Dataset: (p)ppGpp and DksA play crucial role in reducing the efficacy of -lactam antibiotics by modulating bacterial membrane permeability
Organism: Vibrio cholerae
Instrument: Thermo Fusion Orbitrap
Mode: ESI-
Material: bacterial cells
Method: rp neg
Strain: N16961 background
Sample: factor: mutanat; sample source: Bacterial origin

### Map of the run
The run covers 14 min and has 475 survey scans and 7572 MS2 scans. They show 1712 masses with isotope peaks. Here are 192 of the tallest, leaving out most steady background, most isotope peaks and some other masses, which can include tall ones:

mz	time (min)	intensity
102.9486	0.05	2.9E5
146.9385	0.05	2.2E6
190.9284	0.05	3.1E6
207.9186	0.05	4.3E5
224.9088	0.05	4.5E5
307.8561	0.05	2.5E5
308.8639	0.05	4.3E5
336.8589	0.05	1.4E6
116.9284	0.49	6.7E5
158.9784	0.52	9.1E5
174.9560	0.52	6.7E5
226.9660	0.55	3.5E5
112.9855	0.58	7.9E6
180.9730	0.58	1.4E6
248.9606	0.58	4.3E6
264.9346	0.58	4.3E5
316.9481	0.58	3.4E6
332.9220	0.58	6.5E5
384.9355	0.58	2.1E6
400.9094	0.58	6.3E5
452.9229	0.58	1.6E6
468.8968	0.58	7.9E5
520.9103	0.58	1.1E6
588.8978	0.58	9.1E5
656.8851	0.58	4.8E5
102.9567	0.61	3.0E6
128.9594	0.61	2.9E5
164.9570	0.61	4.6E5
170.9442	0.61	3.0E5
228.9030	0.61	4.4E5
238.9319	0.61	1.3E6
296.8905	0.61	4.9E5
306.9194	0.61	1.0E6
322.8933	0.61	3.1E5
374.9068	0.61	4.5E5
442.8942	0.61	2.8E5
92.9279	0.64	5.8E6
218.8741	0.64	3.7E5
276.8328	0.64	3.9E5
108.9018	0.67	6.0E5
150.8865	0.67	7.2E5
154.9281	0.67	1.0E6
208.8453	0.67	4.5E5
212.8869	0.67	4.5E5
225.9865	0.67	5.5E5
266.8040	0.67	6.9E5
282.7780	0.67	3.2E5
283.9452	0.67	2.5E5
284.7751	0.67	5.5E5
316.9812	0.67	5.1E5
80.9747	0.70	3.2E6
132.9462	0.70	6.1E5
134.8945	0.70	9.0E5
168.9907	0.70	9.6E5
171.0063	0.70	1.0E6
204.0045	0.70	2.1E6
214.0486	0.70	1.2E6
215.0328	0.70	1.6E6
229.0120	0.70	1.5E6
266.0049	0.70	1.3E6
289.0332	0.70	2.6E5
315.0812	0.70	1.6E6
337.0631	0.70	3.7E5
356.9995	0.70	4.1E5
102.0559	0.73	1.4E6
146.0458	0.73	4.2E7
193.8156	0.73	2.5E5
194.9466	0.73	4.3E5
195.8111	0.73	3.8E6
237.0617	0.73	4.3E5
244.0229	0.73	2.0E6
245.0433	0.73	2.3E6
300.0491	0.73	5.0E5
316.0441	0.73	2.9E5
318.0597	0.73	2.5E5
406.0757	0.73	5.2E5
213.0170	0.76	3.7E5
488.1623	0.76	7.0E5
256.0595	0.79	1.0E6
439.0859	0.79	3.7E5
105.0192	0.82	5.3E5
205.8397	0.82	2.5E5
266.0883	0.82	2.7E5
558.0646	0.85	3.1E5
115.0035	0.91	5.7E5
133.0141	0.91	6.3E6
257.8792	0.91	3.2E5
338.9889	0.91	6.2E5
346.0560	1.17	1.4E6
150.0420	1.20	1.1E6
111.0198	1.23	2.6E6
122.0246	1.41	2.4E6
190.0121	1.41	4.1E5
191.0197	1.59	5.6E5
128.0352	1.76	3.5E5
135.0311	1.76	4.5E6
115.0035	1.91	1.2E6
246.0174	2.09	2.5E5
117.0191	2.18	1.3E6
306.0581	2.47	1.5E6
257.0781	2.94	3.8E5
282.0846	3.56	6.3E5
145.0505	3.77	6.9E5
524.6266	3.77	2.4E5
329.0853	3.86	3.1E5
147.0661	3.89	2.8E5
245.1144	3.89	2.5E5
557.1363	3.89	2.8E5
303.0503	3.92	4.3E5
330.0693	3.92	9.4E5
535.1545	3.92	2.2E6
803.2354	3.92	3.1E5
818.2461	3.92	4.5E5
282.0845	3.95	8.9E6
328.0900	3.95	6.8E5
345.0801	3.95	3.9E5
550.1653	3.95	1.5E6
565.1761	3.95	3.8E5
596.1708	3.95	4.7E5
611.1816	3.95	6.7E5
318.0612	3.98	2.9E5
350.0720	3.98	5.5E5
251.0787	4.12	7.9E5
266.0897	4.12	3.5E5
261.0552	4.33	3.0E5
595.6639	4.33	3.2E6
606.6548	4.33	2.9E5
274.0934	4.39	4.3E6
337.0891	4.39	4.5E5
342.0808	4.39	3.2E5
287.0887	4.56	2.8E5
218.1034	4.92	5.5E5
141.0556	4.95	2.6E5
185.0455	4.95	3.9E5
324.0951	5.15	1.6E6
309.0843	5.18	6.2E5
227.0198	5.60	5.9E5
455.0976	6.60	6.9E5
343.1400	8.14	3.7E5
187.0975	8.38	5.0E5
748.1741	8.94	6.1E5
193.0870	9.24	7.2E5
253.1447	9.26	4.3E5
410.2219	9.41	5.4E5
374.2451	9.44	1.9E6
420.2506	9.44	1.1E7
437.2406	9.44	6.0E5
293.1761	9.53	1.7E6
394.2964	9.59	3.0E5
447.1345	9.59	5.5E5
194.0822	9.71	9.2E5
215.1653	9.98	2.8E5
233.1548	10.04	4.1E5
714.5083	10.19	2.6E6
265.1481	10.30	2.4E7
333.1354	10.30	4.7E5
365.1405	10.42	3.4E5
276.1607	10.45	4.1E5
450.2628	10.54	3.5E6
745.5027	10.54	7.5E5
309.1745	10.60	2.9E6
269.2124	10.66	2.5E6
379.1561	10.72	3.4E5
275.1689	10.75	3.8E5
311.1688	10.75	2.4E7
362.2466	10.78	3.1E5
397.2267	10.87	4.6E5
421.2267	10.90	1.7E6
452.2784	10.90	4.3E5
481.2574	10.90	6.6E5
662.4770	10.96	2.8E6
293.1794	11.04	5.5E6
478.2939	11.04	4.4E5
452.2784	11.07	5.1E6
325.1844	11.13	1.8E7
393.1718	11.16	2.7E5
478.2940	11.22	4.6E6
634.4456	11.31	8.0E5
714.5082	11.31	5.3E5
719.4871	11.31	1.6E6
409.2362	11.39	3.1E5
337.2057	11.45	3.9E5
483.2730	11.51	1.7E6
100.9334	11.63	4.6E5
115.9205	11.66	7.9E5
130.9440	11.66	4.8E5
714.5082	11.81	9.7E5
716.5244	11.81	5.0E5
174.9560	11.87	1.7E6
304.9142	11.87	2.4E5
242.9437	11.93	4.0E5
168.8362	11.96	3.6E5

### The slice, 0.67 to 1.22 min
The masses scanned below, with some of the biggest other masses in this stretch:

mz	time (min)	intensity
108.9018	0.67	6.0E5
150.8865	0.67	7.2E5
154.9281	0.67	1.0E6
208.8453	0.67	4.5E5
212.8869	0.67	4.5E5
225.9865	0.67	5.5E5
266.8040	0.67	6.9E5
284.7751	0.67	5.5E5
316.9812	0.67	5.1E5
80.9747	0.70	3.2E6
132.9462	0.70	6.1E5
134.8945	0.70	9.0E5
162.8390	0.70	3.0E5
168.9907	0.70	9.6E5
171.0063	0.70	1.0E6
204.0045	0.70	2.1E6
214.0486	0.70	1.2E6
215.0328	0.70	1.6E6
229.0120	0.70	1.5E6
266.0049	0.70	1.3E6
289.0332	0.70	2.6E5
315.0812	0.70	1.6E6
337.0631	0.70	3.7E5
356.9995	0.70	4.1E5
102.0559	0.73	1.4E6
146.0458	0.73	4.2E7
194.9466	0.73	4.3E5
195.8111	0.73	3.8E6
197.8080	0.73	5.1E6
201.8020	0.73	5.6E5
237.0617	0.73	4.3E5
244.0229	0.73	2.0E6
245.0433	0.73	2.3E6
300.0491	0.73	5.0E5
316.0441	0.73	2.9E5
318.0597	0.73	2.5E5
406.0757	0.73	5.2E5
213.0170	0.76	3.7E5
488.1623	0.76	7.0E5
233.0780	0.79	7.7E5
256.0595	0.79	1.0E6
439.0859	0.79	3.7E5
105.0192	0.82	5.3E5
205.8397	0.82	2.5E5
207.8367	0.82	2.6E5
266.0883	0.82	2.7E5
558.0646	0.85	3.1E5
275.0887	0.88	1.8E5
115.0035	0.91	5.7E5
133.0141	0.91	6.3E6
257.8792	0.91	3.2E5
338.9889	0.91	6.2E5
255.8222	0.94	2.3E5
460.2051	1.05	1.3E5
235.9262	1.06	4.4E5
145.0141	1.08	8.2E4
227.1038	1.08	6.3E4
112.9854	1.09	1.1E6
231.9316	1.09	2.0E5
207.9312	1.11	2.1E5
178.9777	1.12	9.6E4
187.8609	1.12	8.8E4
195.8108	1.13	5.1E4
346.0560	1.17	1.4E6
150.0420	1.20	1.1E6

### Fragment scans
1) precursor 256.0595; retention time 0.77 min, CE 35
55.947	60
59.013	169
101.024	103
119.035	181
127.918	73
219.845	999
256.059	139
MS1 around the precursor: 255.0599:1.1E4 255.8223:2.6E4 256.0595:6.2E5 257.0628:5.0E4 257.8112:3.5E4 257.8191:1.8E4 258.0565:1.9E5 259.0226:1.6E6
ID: Tentative composition C8H15ClNO6-. Some main peaks are unassigned, so the spectrum may be mixed.

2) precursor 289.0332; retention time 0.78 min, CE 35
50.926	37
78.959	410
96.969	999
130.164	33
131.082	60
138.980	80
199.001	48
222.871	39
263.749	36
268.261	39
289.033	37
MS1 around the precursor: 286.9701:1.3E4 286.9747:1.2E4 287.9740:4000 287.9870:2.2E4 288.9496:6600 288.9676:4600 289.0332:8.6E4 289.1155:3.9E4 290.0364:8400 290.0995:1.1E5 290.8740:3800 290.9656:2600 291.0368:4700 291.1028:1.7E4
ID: [M-H]- of C7H15O10P; best candidate, uncertain: Sedoheptulose 7-phosphate, O=C(CO)C(O)C(O)C(O)C(O)COP(=O)(O)O. Confidence 0.54. Likely class: Organooxygen compounds.
Candidates for C7H15O10P [M-H]-, with the chance of each: Sedoheptulose 7-phosphate, O=C(CO)C(O)C(O)C(O)C(O)COP(=O)(O)O 54%; O=P(O)(O)OCC1OC(O)(CO)C(O)C(O)C1O 5%; none of these 41%
Fragment ions: m/z 78.959 O3P-; m/z 96.969 H2O4P-; m/z 138.980 C2H4O5P-; m/z 199.001 C4H8O7P- loss of C3H6O3; m/z 289.033 C7H14O10P- precursor

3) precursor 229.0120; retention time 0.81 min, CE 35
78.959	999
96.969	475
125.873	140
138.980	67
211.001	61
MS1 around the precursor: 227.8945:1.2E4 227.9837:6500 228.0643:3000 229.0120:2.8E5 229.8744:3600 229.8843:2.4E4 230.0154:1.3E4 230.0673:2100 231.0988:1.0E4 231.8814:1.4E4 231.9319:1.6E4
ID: [M-H]- of C5H11O8P; best candidate, uncertain: Ribose-5-phosphate, O=CC(O)C(O)C(O)COP(=O)(O)O. Confidence 0.58.
Candidates for C5H11O8P [M-H]-, with the chance of each: Ribose-5-phosphate, O=CC(O)C(O)C(O)COP(=O)(O)O 58%; Ribose 5-phosphate, O=P(O)(O)OCC1OC(O)C(O)C1O 8%; none of these 34%
Fragment ions: m/z 78.959 O3P-; m/z 96.969 H2O4P-; m/z 138.980 C2H4O5P- loss of C3H6O3; m/z 211.001 C5H8O7P- loss of H2O

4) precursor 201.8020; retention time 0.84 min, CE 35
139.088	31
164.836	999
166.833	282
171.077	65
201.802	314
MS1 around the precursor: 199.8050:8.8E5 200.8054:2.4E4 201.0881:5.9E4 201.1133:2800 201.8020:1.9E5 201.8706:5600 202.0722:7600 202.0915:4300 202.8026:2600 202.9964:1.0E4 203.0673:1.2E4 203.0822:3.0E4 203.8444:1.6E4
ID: Reads as inorganic or metal-containing ion. Confidence 0.80.

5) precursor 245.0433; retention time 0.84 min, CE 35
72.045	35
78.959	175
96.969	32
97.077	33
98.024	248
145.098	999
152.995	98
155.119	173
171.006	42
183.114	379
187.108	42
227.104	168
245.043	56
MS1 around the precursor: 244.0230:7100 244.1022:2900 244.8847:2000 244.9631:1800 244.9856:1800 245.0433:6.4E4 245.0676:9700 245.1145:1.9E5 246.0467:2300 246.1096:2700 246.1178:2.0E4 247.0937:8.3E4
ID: C6H14O8P-; most likely C6H15O8P as [M-H]-. No structure assigned. Some main peaks are unassigned, so the spectrum may be mixed. The spectrum may be mixed.

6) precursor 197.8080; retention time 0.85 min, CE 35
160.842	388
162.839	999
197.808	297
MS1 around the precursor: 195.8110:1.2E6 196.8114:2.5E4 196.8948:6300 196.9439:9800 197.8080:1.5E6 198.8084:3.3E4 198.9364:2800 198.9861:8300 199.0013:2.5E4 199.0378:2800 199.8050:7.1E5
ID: Reads as inorganic or metal-containing ion. Confidence 0.80.

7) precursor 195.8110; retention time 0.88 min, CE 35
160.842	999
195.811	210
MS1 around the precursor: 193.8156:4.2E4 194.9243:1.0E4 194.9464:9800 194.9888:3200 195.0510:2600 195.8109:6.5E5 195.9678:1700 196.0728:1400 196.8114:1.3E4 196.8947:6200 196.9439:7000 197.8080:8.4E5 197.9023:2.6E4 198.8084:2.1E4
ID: Reads as inorganic or metal-containing ion. Confidence 0.80.

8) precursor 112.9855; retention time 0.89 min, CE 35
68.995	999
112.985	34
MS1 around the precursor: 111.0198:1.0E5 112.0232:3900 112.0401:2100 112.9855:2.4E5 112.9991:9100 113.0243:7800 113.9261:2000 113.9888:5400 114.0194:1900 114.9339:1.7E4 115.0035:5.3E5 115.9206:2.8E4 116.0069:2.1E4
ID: [M-H]- of C2HF3O2; best candidate, uncertain: Trifluoroacetic acid, O=C(O)C(F)(F)F. Confidence 0.51.
Candidates for C2HF3O2 [M-H]-, with the chance of each: Trifluoroacetic acid, O=C(O)C(F)(F)F 51%; none of these 49%
Fragment ions: m/z 68.995 CF3- loss of CO2; m/z 112.985 C2F3O2- precursor

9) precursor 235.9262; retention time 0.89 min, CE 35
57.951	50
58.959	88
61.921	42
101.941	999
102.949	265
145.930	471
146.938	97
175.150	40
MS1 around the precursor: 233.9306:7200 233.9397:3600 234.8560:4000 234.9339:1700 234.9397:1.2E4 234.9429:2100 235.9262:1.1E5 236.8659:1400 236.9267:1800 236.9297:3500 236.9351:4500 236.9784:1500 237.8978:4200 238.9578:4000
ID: Reads as inorganic or metal-containing ion. Confidence 0.80.

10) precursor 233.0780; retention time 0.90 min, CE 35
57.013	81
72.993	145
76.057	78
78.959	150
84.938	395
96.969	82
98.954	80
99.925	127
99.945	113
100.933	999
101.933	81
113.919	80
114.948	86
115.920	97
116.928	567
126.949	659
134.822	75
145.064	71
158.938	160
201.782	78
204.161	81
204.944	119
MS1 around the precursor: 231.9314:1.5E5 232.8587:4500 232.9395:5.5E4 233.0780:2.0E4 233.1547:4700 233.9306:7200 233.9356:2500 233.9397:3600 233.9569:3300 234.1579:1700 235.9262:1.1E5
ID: Reads as inorganic or metal-containing ion. Confidence 0.80. The spectrum may be mixed.

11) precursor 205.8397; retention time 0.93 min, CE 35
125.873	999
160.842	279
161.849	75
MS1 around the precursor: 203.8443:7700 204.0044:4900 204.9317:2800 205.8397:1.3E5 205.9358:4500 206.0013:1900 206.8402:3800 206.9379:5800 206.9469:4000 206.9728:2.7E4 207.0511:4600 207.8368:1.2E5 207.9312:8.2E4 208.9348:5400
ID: Reads as inorganic or metal-containing ion. Confidence 0.80.

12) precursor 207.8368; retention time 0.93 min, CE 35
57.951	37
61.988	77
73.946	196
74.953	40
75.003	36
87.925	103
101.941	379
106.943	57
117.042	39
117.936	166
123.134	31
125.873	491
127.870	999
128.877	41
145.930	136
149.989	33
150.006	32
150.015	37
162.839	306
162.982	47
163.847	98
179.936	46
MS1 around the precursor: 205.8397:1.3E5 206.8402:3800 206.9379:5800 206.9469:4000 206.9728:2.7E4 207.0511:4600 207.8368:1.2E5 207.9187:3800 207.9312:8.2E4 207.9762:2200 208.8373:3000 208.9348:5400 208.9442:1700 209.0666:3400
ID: Reads as inorganic or metal-containing ion. Confidence 0.80.

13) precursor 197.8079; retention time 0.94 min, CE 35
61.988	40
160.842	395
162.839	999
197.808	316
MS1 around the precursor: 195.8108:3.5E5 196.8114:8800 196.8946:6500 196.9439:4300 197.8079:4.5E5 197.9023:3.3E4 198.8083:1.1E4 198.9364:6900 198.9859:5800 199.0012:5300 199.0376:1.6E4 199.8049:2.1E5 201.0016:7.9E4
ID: Reads as inorganic or metal-containing ion. A better scan would help confirm this. Confidence 0.71.

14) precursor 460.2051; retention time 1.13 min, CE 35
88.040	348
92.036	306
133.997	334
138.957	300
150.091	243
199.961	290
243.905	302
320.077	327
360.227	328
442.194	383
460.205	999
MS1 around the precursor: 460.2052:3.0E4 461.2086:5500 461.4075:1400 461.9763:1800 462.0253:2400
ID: C18H30N5O9-; most likely C18H31N5O9 as [M-H]-. No structure assigned. A better scan would help confirm this. Confidence 0.93.
Candidates for C18H31N5O9 [M-H]-, with the chance of each: Ala-gamma-Glu-meso-Dap-Ala, CC(N)C(=O)NC(CCC(=O)NC(CCCC(N)C(=O)O)C(=O)NC(C)C(=O)O)C(=O)O 30%; none of these 70%
Fragment ions: m/z 88.040 C3H6NO2-; m/z 92.036 C2H6NO3-; m/z 150.091 C9H12NO-; m/z 320.077 C15H14NO7-; m/z 442.194 C18H28N5O8- loss of H2O; m/z 460.205 C18H30N5O9- precursor

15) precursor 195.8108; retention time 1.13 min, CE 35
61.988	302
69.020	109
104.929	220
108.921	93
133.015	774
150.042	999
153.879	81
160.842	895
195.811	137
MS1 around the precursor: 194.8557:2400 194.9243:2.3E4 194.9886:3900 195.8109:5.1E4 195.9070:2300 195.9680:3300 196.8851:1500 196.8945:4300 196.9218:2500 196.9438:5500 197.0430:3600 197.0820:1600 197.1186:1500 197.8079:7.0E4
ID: Reads as inorganic or metal-containing ion. A better scan would help confirm this. Confidence 0.78.

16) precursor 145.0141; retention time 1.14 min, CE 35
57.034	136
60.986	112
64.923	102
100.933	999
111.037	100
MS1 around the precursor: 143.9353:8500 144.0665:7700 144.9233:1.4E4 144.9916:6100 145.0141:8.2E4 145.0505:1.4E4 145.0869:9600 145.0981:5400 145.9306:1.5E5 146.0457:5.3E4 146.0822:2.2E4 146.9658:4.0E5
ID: Tentative composition C5H5O5-. Some main peaks are unassigned, so the spectrum may be mixed.

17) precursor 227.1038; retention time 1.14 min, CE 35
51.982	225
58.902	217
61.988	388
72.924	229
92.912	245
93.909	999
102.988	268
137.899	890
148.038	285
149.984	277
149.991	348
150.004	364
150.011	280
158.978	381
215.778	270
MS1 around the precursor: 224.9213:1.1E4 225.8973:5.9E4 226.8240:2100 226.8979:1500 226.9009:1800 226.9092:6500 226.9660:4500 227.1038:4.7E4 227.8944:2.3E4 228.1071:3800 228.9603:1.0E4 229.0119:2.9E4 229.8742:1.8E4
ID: Tentative composition C10H15N2O4-. This ion alone may not settle the call. Some main peaks are unassigned, so the spectrum may be mixed.

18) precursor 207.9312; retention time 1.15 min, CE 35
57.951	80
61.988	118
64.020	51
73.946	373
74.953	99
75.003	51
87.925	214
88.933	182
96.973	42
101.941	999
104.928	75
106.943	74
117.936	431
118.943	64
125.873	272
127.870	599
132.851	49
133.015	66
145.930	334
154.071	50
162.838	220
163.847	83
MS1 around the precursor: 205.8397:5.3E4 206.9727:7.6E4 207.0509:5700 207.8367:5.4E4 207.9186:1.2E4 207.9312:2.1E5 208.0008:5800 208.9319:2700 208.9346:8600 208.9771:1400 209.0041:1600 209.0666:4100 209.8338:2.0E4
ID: Reads as inorganic or metal-containing ion. Confidence 0.80.

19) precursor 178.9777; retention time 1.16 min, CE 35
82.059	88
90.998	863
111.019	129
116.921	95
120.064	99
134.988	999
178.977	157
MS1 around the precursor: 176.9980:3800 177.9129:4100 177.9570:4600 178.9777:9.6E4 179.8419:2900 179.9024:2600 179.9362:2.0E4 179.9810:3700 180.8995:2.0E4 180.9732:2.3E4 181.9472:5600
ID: Losses from the precursor: CO2 to 134.988.

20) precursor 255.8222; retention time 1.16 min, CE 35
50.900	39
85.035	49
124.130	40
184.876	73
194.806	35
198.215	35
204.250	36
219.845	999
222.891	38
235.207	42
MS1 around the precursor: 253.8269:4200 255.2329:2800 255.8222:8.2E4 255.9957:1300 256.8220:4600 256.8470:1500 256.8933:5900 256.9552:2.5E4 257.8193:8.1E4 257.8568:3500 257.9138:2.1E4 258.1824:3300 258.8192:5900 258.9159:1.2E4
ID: Reads as inorganic or metal-containing ion. A better scan would help confirm this. Confidence 0.78.

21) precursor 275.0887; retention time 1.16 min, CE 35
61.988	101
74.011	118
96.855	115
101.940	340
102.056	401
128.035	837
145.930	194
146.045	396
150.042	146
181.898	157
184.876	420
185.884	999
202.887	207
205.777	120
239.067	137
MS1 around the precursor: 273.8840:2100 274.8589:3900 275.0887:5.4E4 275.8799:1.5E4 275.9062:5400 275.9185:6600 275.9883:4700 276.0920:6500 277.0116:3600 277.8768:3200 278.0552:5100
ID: The ion is C10H15N2O7-. Some main peaks are unassigned, so the spectrum may be mixed.

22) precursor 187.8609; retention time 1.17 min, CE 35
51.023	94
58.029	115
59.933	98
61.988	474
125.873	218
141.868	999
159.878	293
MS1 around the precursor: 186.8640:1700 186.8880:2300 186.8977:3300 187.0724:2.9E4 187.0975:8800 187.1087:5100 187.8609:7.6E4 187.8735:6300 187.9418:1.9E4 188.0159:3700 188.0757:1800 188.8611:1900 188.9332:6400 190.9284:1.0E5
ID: Reads as inorganic or metal-containing ion. Confidence 0.80.

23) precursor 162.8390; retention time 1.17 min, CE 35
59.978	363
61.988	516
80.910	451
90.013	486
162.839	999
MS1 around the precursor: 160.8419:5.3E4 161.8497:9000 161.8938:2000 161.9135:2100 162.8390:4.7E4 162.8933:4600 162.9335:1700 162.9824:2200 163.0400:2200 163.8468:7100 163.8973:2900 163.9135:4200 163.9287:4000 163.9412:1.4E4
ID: Reads as inorganic or metal-containing ion. Confidence 0.65.

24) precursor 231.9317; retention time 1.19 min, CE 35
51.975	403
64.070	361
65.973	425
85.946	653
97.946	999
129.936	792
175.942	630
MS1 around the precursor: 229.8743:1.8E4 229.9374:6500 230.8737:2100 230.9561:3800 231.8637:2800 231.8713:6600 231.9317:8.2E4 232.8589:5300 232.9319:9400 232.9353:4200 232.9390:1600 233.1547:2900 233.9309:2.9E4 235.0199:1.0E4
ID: Reads as inorganic or metal-containing ion. Confidence 0.65.

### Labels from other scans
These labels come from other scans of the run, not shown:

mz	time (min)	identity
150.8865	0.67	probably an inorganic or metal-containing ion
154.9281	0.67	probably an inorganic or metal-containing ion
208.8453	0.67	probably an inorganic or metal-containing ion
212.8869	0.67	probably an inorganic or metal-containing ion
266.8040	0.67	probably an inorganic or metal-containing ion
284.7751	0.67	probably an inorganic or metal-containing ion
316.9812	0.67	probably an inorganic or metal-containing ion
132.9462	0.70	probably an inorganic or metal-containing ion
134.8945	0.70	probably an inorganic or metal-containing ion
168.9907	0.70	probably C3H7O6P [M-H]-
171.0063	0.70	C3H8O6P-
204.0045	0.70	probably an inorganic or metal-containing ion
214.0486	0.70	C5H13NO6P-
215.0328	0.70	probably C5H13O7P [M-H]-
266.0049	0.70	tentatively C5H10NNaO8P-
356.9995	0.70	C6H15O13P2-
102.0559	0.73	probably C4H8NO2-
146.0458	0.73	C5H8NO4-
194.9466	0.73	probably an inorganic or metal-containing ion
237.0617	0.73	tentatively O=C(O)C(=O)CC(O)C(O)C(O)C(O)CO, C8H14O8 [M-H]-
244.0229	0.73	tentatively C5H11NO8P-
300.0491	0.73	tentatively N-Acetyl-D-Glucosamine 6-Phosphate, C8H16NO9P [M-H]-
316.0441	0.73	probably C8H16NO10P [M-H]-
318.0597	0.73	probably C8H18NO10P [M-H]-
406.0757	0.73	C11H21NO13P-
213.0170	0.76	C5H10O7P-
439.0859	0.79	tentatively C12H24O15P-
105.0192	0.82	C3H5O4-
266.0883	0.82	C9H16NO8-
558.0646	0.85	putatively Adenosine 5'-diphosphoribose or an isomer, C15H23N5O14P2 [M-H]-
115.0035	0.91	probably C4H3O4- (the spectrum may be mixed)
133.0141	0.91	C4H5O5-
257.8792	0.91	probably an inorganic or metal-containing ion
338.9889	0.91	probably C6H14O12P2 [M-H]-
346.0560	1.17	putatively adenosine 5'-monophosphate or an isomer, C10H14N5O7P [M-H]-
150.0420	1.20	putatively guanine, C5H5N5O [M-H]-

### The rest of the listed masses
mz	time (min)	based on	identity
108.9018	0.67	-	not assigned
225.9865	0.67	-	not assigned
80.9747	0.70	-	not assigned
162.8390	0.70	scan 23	probably an inorganic or metal-containing ion
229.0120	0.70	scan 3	tentatively Ribose-5-phosphate, C5H11O8P [M-H]-
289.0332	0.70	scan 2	tentatively Sedoheptulose 7-phosphate, C7H15O10P [M-H]-
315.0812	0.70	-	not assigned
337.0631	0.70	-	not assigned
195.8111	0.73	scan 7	probably an inorganic or metal-containing ion
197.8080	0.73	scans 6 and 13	probably an inorganic or metal-containing ion
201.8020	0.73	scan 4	probably an inorganic or metal-containing ion
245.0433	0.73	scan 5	probably C6H15O8P [M-H]- (the spectrum may be mixed)
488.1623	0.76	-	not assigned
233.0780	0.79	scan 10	probably an inorganic or metal-containing ion
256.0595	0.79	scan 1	tentatively C8H15ClNO6- (the spectrum may be mixed)
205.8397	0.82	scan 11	probably an inorganic or metal-containing ion
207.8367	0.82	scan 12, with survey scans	probably an isotope peak of 205.8397
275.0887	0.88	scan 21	probably C10H15N2O7- (the spectrum may be mixed)
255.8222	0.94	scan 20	probably an inorganic or metal-containing ion
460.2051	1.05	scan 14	probably C18H31N5O9 [M-H]-
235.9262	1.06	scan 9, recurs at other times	probably an inorganic or metal-containing ion (perhaps background, or a peak's tail)
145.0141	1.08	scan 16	tentatively C5H5O5- (the spectrum may be mixed)
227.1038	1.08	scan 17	tentatively C10H15N2O4- (the spectrum may be mixed)
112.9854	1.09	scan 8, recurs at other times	tentatively Trifluoroacetic acid, C2HF3O2 [M-H]-, usually a lab contaminant (perhaps background, or a peak's tail)
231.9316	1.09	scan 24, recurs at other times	probably an inorganic or metal-containing ion (perhaps background, or a peak's tail)
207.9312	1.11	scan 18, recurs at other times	probably an inorganic or metal-containing ion (perhaps background, or a peak's tail)
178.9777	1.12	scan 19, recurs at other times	not assigned (perhaps background, or a peak's tail)
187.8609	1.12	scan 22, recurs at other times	probably an inorganic or metal-containing ion (perhaps background, or a peak's tail)
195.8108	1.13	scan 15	probably an inorganic or metal-containing ion